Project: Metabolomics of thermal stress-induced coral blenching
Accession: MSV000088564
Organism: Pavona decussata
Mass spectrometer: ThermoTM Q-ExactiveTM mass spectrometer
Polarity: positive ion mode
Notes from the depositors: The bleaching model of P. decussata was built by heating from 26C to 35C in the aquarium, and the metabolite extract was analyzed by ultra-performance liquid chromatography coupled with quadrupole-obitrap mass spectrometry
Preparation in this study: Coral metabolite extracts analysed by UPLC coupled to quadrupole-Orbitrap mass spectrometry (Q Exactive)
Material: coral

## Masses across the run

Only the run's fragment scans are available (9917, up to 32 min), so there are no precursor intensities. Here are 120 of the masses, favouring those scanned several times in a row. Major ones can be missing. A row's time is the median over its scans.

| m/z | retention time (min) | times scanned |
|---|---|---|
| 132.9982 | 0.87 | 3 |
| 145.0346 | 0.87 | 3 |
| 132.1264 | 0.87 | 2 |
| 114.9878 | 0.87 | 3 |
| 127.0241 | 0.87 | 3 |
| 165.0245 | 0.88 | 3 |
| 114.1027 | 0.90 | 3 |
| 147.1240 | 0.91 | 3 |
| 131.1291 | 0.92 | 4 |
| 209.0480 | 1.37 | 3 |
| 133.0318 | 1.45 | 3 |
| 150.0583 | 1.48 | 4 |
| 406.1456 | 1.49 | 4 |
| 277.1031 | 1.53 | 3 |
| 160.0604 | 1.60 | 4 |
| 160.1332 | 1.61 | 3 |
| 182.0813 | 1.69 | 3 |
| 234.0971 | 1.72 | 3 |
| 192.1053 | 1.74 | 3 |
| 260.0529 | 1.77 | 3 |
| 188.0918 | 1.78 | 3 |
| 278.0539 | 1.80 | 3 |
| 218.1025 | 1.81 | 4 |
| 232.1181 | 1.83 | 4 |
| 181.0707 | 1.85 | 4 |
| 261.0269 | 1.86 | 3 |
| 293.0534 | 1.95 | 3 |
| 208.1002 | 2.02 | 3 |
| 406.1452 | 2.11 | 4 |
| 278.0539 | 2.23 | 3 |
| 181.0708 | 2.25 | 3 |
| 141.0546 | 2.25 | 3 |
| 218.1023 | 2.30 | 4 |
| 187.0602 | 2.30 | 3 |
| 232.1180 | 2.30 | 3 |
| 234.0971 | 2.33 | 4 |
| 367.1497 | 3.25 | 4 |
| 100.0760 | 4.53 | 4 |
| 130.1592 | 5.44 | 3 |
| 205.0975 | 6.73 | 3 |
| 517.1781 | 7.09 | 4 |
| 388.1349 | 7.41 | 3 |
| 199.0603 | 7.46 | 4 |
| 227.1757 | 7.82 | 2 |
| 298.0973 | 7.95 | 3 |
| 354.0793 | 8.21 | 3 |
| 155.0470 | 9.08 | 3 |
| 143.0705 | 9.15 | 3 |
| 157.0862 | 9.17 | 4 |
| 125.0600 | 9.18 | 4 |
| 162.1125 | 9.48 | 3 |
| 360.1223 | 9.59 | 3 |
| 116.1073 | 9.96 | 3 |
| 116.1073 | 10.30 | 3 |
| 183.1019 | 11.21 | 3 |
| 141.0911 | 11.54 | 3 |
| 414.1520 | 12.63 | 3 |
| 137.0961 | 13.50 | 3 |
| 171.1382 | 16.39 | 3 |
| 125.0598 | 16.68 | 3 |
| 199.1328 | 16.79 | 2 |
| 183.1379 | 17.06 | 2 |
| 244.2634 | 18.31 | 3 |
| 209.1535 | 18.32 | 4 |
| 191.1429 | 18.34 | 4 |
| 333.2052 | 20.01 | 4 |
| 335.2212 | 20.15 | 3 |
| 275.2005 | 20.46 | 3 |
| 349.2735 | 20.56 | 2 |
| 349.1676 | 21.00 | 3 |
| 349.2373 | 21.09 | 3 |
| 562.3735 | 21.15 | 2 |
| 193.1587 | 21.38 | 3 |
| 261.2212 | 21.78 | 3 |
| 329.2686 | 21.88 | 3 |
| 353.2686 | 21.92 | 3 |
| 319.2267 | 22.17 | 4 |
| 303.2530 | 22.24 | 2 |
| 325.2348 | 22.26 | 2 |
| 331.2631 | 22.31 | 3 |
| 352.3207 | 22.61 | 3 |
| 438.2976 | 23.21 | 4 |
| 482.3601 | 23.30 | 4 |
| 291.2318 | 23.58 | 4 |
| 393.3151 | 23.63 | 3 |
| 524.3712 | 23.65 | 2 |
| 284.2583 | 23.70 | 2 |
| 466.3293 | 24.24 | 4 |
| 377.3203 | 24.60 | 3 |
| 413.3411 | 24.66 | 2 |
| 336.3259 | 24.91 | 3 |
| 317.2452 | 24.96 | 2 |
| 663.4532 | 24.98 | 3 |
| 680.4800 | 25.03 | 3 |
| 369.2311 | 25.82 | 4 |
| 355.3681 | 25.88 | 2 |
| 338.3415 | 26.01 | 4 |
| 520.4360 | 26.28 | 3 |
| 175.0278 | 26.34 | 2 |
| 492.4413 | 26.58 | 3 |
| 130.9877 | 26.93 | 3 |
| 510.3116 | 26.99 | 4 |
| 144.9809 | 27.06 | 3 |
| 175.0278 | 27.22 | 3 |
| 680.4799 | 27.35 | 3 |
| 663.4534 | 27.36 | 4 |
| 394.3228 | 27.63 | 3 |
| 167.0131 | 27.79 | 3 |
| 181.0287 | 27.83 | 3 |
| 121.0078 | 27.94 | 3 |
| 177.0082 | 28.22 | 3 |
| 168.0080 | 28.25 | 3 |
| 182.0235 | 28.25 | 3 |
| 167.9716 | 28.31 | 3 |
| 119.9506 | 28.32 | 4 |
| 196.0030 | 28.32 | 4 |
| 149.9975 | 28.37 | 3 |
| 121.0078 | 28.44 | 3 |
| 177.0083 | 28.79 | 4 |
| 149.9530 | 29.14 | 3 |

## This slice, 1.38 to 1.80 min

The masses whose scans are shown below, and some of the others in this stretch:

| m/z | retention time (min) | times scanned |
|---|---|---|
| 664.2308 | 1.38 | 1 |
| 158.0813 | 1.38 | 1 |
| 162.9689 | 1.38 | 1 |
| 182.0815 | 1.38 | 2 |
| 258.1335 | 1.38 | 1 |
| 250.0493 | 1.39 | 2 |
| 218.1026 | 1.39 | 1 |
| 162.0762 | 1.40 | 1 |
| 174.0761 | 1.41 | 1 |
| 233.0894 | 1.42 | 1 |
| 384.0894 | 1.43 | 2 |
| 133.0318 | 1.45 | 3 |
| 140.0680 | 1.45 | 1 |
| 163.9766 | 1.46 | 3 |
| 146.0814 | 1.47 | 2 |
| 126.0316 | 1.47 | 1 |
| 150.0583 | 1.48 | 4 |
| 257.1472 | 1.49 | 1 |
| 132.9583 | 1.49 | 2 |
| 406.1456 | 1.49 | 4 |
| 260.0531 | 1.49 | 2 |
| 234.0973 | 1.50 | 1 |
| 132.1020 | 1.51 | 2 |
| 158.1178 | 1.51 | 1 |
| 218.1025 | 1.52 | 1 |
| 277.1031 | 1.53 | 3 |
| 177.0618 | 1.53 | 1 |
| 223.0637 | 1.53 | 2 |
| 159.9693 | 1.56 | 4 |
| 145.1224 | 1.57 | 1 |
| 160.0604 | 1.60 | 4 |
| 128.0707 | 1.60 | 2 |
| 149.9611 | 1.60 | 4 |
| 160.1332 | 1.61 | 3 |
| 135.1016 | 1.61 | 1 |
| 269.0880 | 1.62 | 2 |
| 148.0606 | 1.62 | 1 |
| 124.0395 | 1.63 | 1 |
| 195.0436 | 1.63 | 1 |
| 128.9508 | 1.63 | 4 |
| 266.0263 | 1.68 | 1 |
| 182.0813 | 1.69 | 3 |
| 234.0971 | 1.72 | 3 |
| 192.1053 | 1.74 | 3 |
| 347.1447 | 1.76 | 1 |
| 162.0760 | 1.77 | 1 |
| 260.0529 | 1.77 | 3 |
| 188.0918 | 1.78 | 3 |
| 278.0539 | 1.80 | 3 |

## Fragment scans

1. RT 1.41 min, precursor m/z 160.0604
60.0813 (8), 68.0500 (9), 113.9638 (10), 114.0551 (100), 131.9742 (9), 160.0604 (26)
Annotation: C6H10NO4+; most likely C6H9NO4 as [M+H]+. No structure assigned. Estimated probability 0.95.
Fragment ions: 60.0813 C3H10N+ loss of C3O4; 68.0500 C4H6N+ loss of C2H4O4; 114.0551 C5H8NO2+ loss of CH2O2; 160.0604 C6H10NO4+ precursor
Candidates for C6H9NO4 [M+H]+, with the chance of each: O=C(O)C1CCC(C(=O)O)N1 (0.35); CC1(C(=O)O)CC(C(=O)O)N1 (in silico) (0.07); other (0.58)

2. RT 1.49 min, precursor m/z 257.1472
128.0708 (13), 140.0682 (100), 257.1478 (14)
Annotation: Ion formula C10H22N2NaO4+; adduct and structure open. Estimated probability 0.95.
Fragment ions: 128.0708 C6H10NO2+; 140.0682 C5H11NNaO2+; 257.1478 C10H22N2NaO4+ precursor

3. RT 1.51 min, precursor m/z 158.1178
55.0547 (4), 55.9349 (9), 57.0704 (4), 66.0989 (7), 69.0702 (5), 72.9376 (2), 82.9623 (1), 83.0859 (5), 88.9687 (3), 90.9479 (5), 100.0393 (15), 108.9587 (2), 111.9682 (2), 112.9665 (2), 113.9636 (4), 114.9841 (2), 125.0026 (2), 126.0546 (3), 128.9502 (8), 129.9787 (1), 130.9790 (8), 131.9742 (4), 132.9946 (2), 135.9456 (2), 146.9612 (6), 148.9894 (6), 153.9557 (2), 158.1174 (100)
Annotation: Ion formula probably C8H16NO2+.

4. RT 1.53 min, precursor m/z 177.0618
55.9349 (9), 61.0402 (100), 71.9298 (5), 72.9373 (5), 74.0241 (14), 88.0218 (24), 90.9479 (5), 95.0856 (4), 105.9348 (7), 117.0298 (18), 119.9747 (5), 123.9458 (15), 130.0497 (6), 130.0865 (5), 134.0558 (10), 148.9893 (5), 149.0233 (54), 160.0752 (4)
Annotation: Likely Allantoic acid, NC(=O)NC(NC(N)=O)C(=O)O (C4H8N4O4, [M+H]+). Estimated probability 0.76.
Fragment ions: 74.0241 C2H4NO2+; 117.0298 C3H5N2O3+ loss of CH4N2O; 134.0558 C3H8N3O3+ loss of HNCO
Candidates for C4H8N4O4 [M+H]+, with the chance of each: Allantoic acid, NC(=O)NC(NC(N)=O)C(=O)O (0.76); other (0.24)

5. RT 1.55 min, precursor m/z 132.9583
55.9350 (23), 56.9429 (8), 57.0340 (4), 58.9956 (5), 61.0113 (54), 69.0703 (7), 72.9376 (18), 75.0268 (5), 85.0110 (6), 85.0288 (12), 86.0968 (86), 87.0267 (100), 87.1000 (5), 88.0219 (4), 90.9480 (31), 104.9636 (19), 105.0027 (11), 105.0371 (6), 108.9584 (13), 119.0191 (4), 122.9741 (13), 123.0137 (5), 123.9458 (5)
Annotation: Reads as inorganic or metal-containing ion. A better scan would help confirm this. Estimated probability 0.78.

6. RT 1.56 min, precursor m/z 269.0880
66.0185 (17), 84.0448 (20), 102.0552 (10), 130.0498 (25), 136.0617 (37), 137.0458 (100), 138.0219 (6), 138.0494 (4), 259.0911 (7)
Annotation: C10H13N4O5+; most likely C10H12N4O5 as [M+H]+. No structure assigned. Estimated probability 0.99.
Fragment ions: 84.0448 C4H6NO+; 102.0552 C4H8NO2+; 130.0498 C5H8NO3+; 136.0617 C4H10NO4+; 137.0458 C5H5N4O+

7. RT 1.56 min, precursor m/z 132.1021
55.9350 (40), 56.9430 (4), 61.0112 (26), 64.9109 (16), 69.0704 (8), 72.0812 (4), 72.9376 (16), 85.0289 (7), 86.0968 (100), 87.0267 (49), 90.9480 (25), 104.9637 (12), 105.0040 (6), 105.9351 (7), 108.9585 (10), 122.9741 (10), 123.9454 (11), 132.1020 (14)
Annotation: Ion formula C6H14NO2+; adduct and structure open. Some main peaks are unassigned, so the spectrum may be mixed.

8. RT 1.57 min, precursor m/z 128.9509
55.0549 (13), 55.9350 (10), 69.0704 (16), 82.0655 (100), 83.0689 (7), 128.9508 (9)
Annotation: Ion formula probably C2H3Cl2O2+. This spectrum alone may not be enough to confirm it. Some main peaks are unassigned, so the spectrum may be mixed.

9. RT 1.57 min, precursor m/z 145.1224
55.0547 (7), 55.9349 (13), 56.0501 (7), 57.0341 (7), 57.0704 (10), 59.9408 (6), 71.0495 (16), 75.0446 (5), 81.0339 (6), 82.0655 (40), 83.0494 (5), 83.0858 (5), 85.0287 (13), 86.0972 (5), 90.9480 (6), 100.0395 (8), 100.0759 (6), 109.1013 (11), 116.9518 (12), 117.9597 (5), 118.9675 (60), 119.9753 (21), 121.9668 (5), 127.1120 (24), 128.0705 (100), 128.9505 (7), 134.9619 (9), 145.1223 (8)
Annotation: C8H17O2+; most likely C8H16O2 as [M+H]+. No structure assigned. Some main peaks are unassigned, so the spectrum may be mixed.

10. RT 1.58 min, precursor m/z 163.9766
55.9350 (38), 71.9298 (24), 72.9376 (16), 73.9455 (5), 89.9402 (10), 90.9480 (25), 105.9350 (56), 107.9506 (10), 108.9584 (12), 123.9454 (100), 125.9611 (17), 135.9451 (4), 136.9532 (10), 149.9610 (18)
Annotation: Reads as inorganic or metal-containing ion. Estimated probability 0.80.

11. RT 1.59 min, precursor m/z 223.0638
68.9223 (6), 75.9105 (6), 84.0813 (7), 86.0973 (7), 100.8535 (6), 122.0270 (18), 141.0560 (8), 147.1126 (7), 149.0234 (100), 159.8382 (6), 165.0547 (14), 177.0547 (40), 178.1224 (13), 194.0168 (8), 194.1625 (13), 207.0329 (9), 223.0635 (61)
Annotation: By mass alone: 84.0813 C5H10N+.

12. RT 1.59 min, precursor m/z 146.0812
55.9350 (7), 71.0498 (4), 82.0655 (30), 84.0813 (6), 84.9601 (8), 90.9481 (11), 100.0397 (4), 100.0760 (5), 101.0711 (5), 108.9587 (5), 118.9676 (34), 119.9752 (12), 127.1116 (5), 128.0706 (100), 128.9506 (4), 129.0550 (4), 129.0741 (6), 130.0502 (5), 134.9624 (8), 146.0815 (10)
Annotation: C6H12NO3+; most likely C6H11NO3 as [M+H]+. No structure assigned. Estimated probability 0.93.
Fragment ions: 71.0498 C4H7O+ loss of C2H5NO2; 82.0655 C5H8N+ loss of CH2O2 + H2O; 84.0813 C5H10N+ loss of CH2O3; 100.0397 C4H6NO2+ loss of C2H6O; 100.0760 C5H10NO+ loss of CH2O2; 128.0706 C6H10NO2+ loss of H2O; 129.0550 C6H9O3+ loss of NH3; 130.0502 C5H8NO3+ loss of CH4; 146.0815 C6H12NO3+ precursor

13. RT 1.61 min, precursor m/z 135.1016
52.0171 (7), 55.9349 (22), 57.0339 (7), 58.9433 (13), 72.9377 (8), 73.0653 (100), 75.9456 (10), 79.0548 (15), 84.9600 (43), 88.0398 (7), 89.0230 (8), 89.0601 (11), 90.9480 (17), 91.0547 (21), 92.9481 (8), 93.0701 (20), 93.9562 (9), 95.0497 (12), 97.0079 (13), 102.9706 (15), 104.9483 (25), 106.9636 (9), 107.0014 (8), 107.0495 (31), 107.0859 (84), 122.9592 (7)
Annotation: C6H15O3+; most likely C6H14O3 as [M+H]+. No structure assigned. Some main peaks are unassigned, so the spectrum may be mixed.

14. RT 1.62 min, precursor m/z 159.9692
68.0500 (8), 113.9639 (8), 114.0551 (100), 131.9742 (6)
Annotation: Unknown.

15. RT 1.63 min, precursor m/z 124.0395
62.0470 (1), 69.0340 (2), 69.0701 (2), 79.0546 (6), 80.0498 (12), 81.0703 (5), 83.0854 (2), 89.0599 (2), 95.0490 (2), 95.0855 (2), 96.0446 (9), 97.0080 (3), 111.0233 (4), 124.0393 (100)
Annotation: Tentatively nicotinic acid, O=C(O)c1cccnc1 (C6H5NO2, [M+H]+).

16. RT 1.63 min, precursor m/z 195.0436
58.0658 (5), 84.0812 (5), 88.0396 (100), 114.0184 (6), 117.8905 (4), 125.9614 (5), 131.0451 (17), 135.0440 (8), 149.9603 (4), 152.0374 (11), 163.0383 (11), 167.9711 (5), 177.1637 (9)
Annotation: C5H11N2O4S+; most likely C5H10N2O4S as [M+H]+. No structure assigned. Estimated probability 0.97.
Fragment ions: 58.0658 C3H8N+; 84.0812 C5H10N+; 88.0396 C3H6NO2+; 114.0184 C4H4NO3+; 131.0451 C4H7N2O3+ loss of CH4OS; 152.0374 C4H10NO3S+ loss of HNCO
Candidates for C5H10N2O4S [M+H]+, with the chance of each: C[S+]([O-])CC(NC(N)=O)C(=O)O (in silico) (0.23); other (0.77)

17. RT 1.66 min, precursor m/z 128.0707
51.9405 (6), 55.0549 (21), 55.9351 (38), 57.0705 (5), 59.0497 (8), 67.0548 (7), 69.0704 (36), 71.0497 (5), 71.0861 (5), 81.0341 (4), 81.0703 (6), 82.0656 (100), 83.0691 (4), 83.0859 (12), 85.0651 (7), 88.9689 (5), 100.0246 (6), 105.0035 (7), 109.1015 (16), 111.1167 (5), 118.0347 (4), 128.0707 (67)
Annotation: Ion formula C6H10NO2+; adduct and structure open. Estimated probability 0.99.
Fragment ions: 55.0549 C4H7+ loss of C2H3NO2; 57.0705 C4H9+ loss of C2HNO2; 59.0497 C3H7O+ loss of C3H3NO; 67.0548 C5H7+ loss of CH3NO2; 69.0704 C5H9+ loss of CHNO2; 71.0497 C4H7O+ loss of C2H3NO; 81.0341 C5H5O+ loss of CH5NO; 82.0656 C5H8N+ loss of CH2O2; 85.0651 C5H9O+ loss of HNCO; 128.0707 C6H10NO2+ precursor
Candidates for C6H9NO2 [M+H]+, with the chance of each: 2,3,4,5-tetrahydropyridine-2-carboxylic acid, O=C(O)C1CCCC=N1 (0.14); 4-methyl-2,3-dihydro-1H-pyrrole-2-carboxylic acid, CC1=CNC(C(=O)O)C1 (0.13); other (0.73)

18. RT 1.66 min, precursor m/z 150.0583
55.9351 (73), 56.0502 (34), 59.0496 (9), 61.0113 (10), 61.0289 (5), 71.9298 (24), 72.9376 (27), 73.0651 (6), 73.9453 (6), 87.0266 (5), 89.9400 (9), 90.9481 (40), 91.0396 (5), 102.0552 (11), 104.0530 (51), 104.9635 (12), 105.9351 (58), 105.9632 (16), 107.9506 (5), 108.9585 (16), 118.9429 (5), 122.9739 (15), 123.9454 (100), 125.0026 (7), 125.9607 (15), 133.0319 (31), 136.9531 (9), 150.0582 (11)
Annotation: Ion formula C5H12NO2S+; adduct and structure open. Some main peaks are unassigned, so the spectrum may be mixed.

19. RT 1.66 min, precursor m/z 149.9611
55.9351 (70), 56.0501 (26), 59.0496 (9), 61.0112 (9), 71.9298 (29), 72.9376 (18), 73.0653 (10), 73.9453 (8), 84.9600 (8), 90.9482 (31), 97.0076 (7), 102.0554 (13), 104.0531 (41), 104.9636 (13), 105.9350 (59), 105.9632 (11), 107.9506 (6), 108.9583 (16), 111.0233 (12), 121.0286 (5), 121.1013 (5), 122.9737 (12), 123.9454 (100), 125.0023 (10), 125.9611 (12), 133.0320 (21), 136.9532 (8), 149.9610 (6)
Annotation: Reads as inorganic or metal-containing ion. Estimated probability 0.80.

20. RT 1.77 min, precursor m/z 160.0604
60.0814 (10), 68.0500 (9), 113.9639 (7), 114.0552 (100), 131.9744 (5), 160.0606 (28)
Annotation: C6H10NO4+; most likely C6H9NO4 as [M+H]+. No structure assigned. Estimated probability 0.95.
Fragment ions: 60.0814 C3H10N+ loss of C3O4; 68.0500 C4H6N+ loss of C2H4O4; 114.0552 C5H8NO2+ loss of CH2O2; 160.0606 C6H10NO4+ precursor
Candidates for C6H9NO4 [M+H]+, with the chance of each: O=C(O)C1CCC(C(=O)O)N1 (0.35); CC1(C(=O)O)CC(C(=O)O)N1 (in silico) (0.07); other (0.58)

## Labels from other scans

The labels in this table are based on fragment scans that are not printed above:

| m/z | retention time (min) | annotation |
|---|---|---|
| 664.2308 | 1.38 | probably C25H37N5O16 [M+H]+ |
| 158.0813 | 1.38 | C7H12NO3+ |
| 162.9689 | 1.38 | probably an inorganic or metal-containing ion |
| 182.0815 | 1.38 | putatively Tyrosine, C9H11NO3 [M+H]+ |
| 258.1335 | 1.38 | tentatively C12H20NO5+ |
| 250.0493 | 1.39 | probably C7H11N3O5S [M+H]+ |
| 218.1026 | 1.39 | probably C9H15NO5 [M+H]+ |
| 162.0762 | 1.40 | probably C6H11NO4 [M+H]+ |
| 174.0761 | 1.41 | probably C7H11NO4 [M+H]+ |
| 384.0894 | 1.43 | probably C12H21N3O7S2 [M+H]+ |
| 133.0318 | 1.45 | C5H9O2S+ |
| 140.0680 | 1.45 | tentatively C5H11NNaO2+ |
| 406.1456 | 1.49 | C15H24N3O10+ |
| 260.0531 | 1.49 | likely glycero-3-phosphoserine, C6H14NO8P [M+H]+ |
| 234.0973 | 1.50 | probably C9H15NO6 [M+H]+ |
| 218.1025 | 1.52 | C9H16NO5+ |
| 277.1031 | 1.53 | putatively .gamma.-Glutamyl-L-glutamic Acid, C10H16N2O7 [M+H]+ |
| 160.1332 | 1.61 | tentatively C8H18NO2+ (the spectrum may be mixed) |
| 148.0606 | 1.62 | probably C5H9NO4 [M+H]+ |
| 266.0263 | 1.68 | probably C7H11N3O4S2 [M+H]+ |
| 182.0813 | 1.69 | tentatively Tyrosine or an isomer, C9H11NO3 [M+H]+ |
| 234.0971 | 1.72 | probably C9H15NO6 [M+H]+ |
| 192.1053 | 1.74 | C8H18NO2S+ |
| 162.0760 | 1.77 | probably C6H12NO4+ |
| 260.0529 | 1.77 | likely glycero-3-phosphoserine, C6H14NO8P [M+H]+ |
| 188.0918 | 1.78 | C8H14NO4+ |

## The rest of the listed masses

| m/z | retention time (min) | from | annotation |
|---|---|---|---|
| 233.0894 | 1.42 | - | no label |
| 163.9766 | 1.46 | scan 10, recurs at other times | probably an inorganic or metal-containing ion (perhaps background, or a peak's tail) |
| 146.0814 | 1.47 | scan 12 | probably C6H11NO3 [M+H]+ |
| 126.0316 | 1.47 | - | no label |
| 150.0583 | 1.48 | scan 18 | probably C5H12NO2S+ (the spectrum may be mixed) |
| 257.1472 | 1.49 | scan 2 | C10H22N2NaO4+ |
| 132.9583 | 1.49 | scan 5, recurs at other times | probably an inorganic or metal-containing ion (perhaps background, or a peak's tail) |
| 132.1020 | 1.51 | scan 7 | probably C6H14NO2+ (the spectrum may be mixed) |
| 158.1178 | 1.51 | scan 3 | tentatively C8H16NO2+ |
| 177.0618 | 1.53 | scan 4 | likely Allantoic acid, C4H8N4O4 [M+H]+ |
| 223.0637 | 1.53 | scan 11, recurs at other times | no label (perhaps background, or a peak's tail) |
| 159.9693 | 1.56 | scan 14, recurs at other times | no label (perhaps background, or a peak's tail) |
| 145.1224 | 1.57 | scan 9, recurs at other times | probably C8H16O2 [M+H]+ (the spectrum may be mixed) (perhaps background, or a peak's tail) |
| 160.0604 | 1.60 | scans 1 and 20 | probably C6H9NO4 [M+H]+ |
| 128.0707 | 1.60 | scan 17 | C6H10NO2+ |
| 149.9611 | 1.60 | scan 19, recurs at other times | probably an inorganic or metal-containing ion (perhaps background, or a peak's tail) |
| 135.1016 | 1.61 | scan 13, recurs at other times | probably C6H14O3 [M+H]+ (the spectrum may be mixed) (perhaps background, or a peak's tail) |
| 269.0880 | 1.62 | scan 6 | probably C10H12N4O5 [M+H]+ |
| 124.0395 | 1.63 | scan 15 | tentatively nicotinic acid, C6H5NO2 [M+H]+ |
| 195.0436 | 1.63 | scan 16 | probably C5H10N2O4S [M+H]+ |
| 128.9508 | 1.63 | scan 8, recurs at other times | tentatively C2H3Cl2O2+ (the spectrum may be mixed) (perhaps background, or a peak's tail) |
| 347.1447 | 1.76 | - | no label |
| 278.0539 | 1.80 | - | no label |